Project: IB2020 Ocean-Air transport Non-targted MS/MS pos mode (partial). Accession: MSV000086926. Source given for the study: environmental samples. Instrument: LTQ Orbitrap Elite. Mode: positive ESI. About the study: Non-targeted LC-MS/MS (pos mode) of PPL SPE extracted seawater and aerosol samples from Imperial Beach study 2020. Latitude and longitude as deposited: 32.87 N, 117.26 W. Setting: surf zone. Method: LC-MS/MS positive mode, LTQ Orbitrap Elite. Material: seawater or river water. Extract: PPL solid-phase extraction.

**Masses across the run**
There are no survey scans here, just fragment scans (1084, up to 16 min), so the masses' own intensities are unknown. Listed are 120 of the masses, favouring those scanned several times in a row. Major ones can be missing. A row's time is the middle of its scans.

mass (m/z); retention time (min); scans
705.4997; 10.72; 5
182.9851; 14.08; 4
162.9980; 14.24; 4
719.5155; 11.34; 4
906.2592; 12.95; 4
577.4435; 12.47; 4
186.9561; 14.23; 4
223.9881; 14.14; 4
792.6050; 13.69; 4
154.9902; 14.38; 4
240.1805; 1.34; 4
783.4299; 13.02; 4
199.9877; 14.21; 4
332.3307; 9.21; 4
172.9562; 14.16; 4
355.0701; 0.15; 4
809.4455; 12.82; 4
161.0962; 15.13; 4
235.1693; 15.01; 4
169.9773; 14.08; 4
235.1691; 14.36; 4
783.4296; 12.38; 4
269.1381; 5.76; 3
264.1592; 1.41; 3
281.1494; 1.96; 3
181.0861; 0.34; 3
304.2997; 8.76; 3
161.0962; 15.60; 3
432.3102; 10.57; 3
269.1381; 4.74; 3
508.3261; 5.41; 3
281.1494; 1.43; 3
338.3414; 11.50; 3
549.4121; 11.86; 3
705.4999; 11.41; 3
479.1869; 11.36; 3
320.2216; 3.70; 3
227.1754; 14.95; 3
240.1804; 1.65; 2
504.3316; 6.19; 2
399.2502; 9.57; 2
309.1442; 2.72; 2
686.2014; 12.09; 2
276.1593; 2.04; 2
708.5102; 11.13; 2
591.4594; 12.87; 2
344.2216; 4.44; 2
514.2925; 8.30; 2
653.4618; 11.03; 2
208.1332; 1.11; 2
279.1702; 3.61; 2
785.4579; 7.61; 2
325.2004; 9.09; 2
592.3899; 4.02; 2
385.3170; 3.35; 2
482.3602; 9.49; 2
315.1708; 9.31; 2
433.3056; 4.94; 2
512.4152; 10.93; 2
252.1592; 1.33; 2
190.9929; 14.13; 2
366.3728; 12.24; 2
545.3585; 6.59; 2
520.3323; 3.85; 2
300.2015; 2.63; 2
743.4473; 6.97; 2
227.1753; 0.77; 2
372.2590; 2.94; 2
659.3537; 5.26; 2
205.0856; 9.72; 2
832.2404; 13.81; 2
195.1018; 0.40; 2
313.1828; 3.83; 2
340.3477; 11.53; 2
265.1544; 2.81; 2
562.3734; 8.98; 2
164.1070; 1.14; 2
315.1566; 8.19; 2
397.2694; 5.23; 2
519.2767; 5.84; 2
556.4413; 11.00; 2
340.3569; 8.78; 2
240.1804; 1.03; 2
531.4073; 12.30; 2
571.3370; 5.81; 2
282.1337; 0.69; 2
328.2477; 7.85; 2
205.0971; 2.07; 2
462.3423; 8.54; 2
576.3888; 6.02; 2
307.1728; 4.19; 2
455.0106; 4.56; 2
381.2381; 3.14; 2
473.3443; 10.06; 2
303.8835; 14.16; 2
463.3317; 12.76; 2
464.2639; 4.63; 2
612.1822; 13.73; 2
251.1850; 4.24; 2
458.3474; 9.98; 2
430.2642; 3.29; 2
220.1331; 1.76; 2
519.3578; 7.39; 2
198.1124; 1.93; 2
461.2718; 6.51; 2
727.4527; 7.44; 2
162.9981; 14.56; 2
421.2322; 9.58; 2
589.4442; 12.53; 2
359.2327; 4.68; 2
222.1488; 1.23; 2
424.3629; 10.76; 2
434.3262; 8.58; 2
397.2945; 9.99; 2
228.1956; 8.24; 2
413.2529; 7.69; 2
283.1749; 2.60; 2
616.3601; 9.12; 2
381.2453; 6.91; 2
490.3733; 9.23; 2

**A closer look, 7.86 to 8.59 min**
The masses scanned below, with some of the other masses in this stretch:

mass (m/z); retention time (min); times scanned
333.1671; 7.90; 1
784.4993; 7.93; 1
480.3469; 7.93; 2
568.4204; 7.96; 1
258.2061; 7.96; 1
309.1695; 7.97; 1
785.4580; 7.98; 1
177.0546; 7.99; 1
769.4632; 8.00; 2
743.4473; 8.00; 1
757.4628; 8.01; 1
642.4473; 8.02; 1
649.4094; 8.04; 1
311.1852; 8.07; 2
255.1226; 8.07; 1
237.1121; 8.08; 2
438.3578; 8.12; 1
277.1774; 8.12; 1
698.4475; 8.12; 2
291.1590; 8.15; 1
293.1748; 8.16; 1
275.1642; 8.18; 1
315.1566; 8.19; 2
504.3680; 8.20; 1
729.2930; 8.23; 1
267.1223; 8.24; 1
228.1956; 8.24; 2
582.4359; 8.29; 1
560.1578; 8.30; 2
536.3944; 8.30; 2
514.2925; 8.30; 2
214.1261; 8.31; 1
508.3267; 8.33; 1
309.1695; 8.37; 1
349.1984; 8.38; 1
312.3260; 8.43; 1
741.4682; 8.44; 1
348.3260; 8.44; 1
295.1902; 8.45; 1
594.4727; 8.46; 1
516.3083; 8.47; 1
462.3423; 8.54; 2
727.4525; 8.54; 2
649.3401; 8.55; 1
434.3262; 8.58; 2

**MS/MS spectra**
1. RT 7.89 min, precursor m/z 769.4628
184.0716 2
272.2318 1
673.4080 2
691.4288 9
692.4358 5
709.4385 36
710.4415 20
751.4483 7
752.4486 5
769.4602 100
Precursor loses H2O to 751.4483, C2H4O2 to 709.4385.

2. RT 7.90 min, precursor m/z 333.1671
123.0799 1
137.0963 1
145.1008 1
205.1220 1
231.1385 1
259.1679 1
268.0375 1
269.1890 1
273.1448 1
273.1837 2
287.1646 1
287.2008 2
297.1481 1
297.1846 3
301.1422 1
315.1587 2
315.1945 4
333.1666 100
The ion is C17H26NaO5+. Another ion of the same compound would help confirm this.

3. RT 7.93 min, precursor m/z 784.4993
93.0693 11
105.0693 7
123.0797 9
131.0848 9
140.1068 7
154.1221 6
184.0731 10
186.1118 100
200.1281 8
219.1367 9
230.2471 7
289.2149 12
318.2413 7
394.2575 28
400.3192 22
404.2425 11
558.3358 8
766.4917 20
Ion formula probably C45H70NO10+.
Peaks: 404.2425 = C23H34NO5+; 400.3192 = C26H42NO2+; 394.2575 = C22H36NO5+; 318.2413 = C20H32NO2+; 289.2149 = C19H29O2+; 230.2471 = C14H32NO+; 219.1367 = C14H19O2+; 200.1281 = C10H18NO3+; 186.1118 = C9H16NO3+; 154.1221 = C9H16NO+; 140.1068 = C8H14NO+; 131.0848 = C10H11+; 123.0797 = C8H11O+; 105.0693 = C8H9+; 93.0693 = C7H9+

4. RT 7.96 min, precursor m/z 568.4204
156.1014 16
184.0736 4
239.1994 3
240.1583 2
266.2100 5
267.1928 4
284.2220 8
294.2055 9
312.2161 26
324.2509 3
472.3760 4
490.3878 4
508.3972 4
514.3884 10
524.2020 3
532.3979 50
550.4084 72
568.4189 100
Ion formula probably C32H58NO7+.
Peaks: 568.4189 = precursor; 550.4084 = C32H56NO6+ (H2O lost); 532.3979 = C32H54NO5+ (2 H2O lost); 508.3972 = C30H54NO5+ (C2H4O2 lost); 490.3878 = C30H52NO4+ (C2H6O3 lost); 472.3760 = C30H50NO3+; 312.2161 = C17H30NO4+; 294.2055 = C17H28NO3+; 266.2100 = C16H28NO2+; 156.1014 = C8H14NO2+

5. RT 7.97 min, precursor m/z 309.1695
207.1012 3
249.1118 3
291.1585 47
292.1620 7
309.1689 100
Ion C17H25O5+, likely [M+H]+ of C17H24O5; structure open.
Peaks: 309.1689 = precursor; 291.1585 = C17H23O4+ (H2O lost); 249.1118 = C14H17O4+ (C3H8O lost); 207.1012 = C12H15O3+
Candidates for C17H24O5 [M+H]+, with the chance of each: Cc1c(O)c(C(=O)CC(C)C)c(O)c(C(=O)CC(C)C)c1O (0.10); 1-(2,4,6-trihydroxy-3-methyl-5-pentanoylphenyl)pentan-1-one, CCCCC(=O)c1c(O)c(C)c(O)c(C(=O)CCCC)c1O (0.04); none of these (0.86)

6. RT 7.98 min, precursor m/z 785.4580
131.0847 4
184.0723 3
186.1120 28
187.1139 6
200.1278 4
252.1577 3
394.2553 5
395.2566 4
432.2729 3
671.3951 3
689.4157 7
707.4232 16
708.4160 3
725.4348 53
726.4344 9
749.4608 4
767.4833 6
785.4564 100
Precursor loses C2H4O2 to 725.4348. By mass alone: 131.0847 C10H11+.

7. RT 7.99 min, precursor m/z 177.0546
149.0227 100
The ion is C10H9O3+.
Peaks: 149.0227 = C8H5O3+ (C2H4 lost)

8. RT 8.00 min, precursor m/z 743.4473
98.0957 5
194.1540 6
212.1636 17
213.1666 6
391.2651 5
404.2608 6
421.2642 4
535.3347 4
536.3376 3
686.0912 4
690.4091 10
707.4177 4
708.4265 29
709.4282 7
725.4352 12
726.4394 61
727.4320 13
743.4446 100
Precursor loses H2O to 725.4352. By mass alone: 98.0957 C6H12N+.

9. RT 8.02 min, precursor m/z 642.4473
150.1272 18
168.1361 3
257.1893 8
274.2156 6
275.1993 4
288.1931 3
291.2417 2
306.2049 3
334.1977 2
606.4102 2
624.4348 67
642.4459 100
Ion C37H60N3O6+, likely [M+H]+ of C37H59N3O6; structure open.
Peaks: 642.4459 = precursor; 624.4348 = C37H58N3O5+ (H2O lost); 306.2049 = C18H28NO3+; 275.1993 = C18H27O2+; 274.2156 = C18H28NO+; 257.1893 = C18H25O+; 150.1272 = C10H16N+

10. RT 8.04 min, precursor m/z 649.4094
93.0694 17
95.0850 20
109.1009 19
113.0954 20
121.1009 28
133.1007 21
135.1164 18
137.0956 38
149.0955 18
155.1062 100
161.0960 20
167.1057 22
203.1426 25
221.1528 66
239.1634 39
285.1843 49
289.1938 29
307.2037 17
Candidate ion formulas, none certain: C40H57O7+ 0.87. If right, neutral C40H56O7, [M+H]+. If C40H57O7+: assigned ions: 307.2037 C22H27O+, 289.1938 C22H25+, 285.1843 C19H25O2+, 239.1634 C14H23O3+, 221.1528 C14H21O2+, 203.1426 C14H19O+, 167.1057 C10H15O2+, 161.0960 C11H13O+, 155.1062 C9H15O2+, 149.0955 C10H13O+, 137.0956 C9H13O+, 135.1164 C10H15+, 133.1007 C10H13+, 121.1009 C9H13+, 113.0954 C7H13O+, 109.1009 C8H13+, 95.0850 C7H11+, 93.0694 C7H9+.

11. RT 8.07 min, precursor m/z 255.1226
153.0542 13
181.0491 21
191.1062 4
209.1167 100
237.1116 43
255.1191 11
The ion is C13H19O5+.
Peaks: 255.1191 = precursor; 237.1116 = C13H17O4+ (H2O lost); 209.1167 = C12H17O3+ (CH2O2 lost); 191.1062 = C12H15O2+ (CH2O2 + H2O lost); 181.0491 = C9H9O4+ (C4H10O lost); 153.0542 = C8H9O3+

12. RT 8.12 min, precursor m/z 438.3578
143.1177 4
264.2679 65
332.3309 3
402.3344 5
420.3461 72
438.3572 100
The ion is C26H48NO4+.
Peaks: 438.3572 = precursor; 420.3461 = C26H46NO3+ (H2O lost); 402.3344 = C26H44NO2+ (2 H2O lost); 264.2679 = C18H34N+

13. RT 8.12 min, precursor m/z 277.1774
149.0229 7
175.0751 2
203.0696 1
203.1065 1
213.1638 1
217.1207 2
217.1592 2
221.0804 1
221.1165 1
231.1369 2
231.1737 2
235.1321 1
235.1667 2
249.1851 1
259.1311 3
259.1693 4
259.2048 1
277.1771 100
The ion is C15H26NaO3+. Another ion of the same compound would help confirm this.

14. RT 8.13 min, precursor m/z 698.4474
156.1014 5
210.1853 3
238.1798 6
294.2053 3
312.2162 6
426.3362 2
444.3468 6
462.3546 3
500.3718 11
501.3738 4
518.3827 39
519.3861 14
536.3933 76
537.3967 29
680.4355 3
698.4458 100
Precursor loses C6H10O5 to 536.3933, C6H12O6 to 518.3827. By mass alone: 156.1014 C8H14NO2+.

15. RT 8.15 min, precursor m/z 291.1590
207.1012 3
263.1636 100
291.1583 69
The ion is C17H23O4+.
Peaks: 291.1583 = precursor; 263.1636 = C16H23O3+ (CO lost)

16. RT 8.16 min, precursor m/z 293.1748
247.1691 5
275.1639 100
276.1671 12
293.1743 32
Ion C17H25O4+, likely [M+H]+ of C17H24O4; structure open.
Peaks: 293.1743 = precursor; 275.1639 = C17H23O3+ (H2O lost); 247.1691 = C16H23O2+ (CH2O2 lost)

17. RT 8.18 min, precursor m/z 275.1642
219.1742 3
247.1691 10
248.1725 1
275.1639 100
Elutes with scan 16, and together they fit one molecule, C17H24O4, as [M+H]+ there and [M+H-H2O]+ here. The ion is then C17H23O3+.
Peaks: 275.1639 = precursor; 247.1691 = C16H23O2+ (CO lost); 219.1742 = C15H23O+ (C2O2 lost)
Candidates for C17H22O3 [M+H]+, with the chance of each: CC1(C)CC(=O)C2=C(C1)OC1=C(C2)C(=O)CC(C)(C)C1 (0.37); none of these (0.63)

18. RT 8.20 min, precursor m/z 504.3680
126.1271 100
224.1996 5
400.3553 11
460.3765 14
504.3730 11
Ion formula probably C30H50NO5+.
Peaks: 460.3765 = C29H50NO3+ (CO2 lost); 400.3553 = C27H46NO+; 224.1996 = C14H26NO+; 126.1271 = C8H16N+

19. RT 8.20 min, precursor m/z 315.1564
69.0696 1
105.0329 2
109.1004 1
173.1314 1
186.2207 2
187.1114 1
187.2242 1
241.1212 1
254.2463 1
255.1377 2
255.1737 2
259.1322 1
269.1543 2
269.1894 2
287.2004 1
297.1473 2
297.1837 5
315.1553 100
Appears at about the same time as scan 16, and the two masses fit one molecule, C17H24O4, as [M+H]+ there and [M+Na]+ here. That would make the ion C17H24NaO4+.
Peaks: 315.1553 = precursor; 259.1322 = C16H19O3+; 255.1377 = C17H19O2+; 241.1212 = C16H17O2+; 187.1114 = C13H15O+; 173.1314 = C13H17+; 109.1004 = C8H13+; 105.0329 = C7H5O+; 69.0696 = C5H9+

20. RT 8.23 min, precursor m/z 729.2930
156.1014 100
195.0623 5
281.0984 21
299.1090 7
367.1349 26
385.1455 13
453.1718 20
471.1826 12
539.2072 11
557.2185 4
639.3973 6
Ion C32H50NaO17+, likely [M+Na]+ of C32H50O17; structure open. Class: Carboxylic acids and derivatives. This scan alone may not settle the call.
Peaks: 539.2072 = C24H36NaO12+; 471.1826 = C20H32NaO11+; 453.1718 = C20H30NaO10+; 385.1455 = C16H26NaO9+; 367.1349 = C16H24NaO8+; 299.1090 = C12H20NaO7+; 281.0984 = C12H18NaO6+; 195.0623 = C8H12NaO4+
Candidates for C32H50O17 [M+Na]+, with the chance of each: CC(O)CC(=O)OC(C)CC(=O)OC(C)CC(=O)OC(C)CC(=O)OC(C)CC(=O)OC(C)CC(=O)OC(C)CC(=O)OC(C)CC(=O)O (in silico) (0.21); none of these (0.79)

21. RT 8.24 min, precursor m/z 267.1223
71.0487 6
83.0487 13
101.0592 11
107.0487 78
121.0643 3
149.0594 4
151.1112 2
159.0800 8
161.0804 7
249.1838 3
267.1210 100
The ion is C14H19O5+.
Peaks: 267.1210 = precursor; 161.0804 = C7H13O4+; 159.0800 = C11H11O+; 149.0594 = C9H9O2+; 107.0487 = C7H7O+; 101.0592 = C5H9O2+; 83.0487 = C5H7O+; 71.0487 = C4H7O+

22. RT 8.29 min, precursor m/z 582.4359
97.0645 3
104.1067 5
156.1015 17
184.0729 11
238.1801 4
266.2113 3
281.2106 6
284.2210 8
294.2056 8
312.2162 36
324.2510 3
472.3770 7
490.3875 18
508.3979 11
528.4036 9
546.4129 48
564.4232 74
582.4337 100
Ion formula probably C33H60NO7+.
Peaks: 582.4337 = precursor; 564.4232 = C33H58NO6+ (H2O lost); 546.4129 = C33H56NO5+ (2 H2O lost); 528.4036 = C33H54NO4+ (3 H2O lost); 508.3979 = C30H54NO5+ (C3H6O2 lost); 490.3875 = C30H52NO4+ (C3H8O3 lost); 472.3770 = C30H50NO3+; 324.2510 = C19H34NO3+; 312.2162 = C17H30NO4+; 294.2056 = C17H28NO3+; 284.2210 = C16H30NO3+; 281.2106 = C17H29O3+; 266.2113 = C16H28NO2+; 156.1015 = C8H14NO2+; 104.1067 = C5H14NO+

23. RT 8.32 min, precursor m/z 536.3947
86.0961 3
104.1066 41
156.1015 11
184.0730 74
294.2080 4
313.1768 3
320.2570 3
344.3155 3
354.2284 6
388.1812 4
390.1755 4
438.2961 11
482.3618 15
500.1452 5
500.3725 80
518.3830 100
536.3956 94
Precursor loses H2O to 518.3830, 2 H2O to 500.3725, 3 H2O to 482.3618. By mass alone: 156.1015 C8H14NO2+, 104.1066 C5H14NO+. Commonly read as 104.1066 (choline), though other structures fit.

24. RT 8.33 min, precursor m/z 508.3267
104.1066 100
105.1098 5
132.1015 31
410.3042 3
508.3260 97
[M+H]+ of C28H45NO7; probably CCC=CCC=CCC=CCC=CCC=CCC(=O)OCC(O)COC(OCC[N+](C)(C)C)C(=O)[O-] or a near isomer.
Peaks: 508.3260 = precursor; 132.1015 = C6H14NO2+; 104.1066 = C5H14NO+

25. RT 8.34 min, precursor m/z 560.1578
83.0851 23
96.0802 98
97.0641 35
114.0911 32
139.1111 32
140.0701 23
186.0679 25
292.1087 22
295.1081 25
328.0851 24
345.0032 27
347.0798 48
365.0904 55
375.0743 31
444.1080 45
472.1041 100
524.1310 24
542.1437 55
By mass alone: 140.0701 C7H10NO2+, 139.1111 C9H15O+, 114.0911 C6H12NO+, 97.0641 C6H9O+, 96.0802 C6H10N+, 83.0851 C6H11+.

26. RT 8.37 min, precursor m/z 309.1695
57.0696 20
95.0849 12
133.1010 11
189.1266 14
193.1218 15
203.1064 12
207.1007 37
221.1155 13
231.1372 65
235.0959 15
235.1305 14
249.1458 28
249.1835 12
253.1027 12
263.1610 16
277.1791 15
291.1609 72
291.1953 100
Ion C17H25O5+, likely [M+H]+ of C17H24O5; structure open.

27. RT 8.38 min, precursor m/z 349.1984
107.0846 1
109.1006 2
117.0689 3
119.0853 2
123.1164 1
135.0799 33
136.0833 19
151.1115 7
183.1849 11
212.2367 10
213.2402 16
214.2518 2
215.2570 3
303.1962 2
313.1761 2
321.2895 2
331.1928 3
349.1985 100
Ion formula probably C18H30NaO5+. This spectrum alone may not be enough to confirm it.

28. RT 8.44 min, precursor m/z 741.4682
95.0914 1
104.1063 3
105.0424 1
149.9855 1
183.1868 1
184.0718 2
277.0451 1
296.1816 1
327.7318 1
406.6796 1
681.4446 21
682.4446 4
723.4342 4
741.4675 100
Precursor loses C2H4O2 to 681.4446. By mass alone: 104.1063 C5H14NO+.

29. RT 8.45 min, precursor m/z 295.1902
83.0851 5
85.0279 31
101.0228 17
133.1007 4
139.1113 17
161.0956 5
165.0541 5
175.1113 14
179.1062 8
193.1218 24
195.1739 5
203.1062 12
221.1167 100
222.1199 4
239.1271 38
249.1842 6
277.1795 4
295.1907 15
Ion C17H27O4+, likely [M+H]+ of C17H26O4; structure open.
Peaks: 295.1907 = precursor; 277.1795 = C17H25O3+ (H2O lost); 249.1842 = C16H25O2+ (CH2O2 lost); 239.1271 = C13H19O4+ (C4H8 lost); 221.1167 = C13H17O3+ (C4H10O lost); 195.1739 = C13H23O+; 193.1218 = C12H17O2+; 179.1062 = C11H15O2+; 175.1113 = C12H15O+; 165.0541 = C9H9O3+; 161.0956 = C11H13O+; 139.1113 = C9H15O+; 133.1007 = C10H13+; 101.0228 = C4H5O3+; 85.0279 = C4H5O2+; 83.0851 = C6H11+

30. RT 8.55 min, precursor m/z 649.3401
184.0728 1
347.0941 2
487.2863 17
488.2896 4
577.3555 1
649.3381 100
Ion C29H54NaO14+, likely [M+Na]+ of C29H54O14; structure open. Class: Glycerolipids.
Peaks: 649.3381 = precursor; 487.2863 = C23H44NaO9+; 347.0941 = C12H20NaO10+

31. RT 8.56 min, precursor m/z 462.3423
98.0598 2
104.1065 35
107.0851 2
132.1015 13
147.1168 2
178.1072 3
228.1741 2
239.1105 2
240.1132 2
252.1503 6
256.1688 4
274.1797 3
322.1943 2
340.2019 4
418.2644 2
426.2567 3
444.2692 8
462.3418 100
[M+H]+ of C24H47NO7; probably LDGCC 14:0, CCCCCCCCCCCCCC(=O)OCC(O)COC(OCC[N+](C)(C)C)C(=O)[O-] or a near isomer.
Peaks: 462.3418 = precursor; 252.1503 = C18H20O+•; 239.1105 = C9H19O7+; 228.1741 = C16H22N+; 178.1072 = C7H16NO4+; 147.1168 = C11H15+; 132.1015 = C6H14NO2+; 107.0851 = C8H11+; 104.1065 = C5H14NO+; 98.0598 = C5H8NO+

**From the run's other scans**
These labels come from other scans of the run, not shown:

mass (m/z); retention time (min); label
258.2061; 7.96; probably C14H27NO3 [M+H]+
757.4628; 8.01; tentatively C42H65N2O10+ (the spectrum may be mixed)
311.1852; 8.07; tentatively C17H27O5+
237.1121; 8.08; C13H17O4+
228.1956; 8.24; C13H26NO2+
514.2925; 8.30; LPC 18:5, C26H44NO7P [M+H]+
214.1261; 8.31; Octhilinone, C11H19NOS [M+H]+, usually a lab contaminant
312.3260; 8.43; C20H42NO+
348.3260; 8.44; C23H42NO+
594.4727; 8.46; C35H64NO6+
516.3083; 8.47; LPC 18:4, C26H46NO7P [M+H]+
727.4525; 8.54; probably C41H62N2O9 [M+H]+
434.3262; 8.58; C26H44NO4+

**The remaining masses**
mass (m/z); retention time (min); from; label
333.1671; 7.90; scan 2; probably C17H26NaO5+
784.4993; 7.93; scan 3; tentatively C45H70NO10+
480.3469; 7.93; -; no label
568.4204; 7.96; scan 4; tentatively C32H58NO7+
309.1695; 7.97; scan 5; probably C17H24O5 [M+H]+
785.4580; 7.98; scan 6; no label
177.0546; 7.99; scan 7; C10H9O3+
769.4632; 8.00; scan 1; no label
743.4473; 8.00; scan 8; no label
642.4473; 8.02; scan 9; probably C37H59N3O6 [M+H]+
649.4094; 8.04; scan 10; no label
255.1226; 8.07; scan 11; C13H19O5+
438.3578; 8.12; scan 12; C26H48NO4+
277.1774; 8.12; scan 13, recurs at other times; probably C15H26NaO3+ (perhaps background, or a peak's tail)
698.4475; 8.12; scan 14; no label
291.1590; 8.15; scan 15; C17H23O4+
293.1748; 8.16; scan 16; probably C17H24O4 [M+H]+
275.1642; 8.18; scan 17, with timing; probably [M+H-H2O]+ of the molecule that gives 293.1748 (C17H24O4)
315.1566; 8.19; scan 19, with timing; probably [M+Na]+ of the molecule that gives 293.1748 (C17H24O4)
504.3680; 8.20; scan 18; tentatively C30H50NO5+
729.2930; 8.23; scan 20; probably C32H50O17 [M+Na]+
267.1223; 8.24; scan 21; C14H19O5+
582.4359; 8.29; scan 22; tentatively C33H60NO7+
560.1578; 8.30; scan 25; no label
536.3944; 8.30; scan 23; no label
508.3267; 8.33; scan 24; likely CCC=CCC=CCC=CCC=CCC=CCC(=O)OCC(O)COC(OCC[N+](C)(C)C)C(=O)[O-] or an isomer, C28H45NO7 [M+H]+
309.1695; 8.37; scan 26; probably C17H24O5 [M+H]+
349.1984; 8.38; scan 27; tentatively C18H30NaO5+
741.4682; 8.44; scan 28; no label
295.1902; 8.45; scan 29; probably C17H26O4 [M+H]+
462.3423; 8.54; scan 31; likely LDGCC 14:0 or an isomer, C24H47NO7 [M+H]+
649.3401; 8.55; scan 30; probably C29H54O14 [M+Na]+

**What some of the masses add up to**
- At 8.16 min, 3 masses probably come from one molecule, C17H24O4: 293.1748 [M+H]+, 315.1566 [M+Na]+ and 275.1642 [M+H-H2O]+.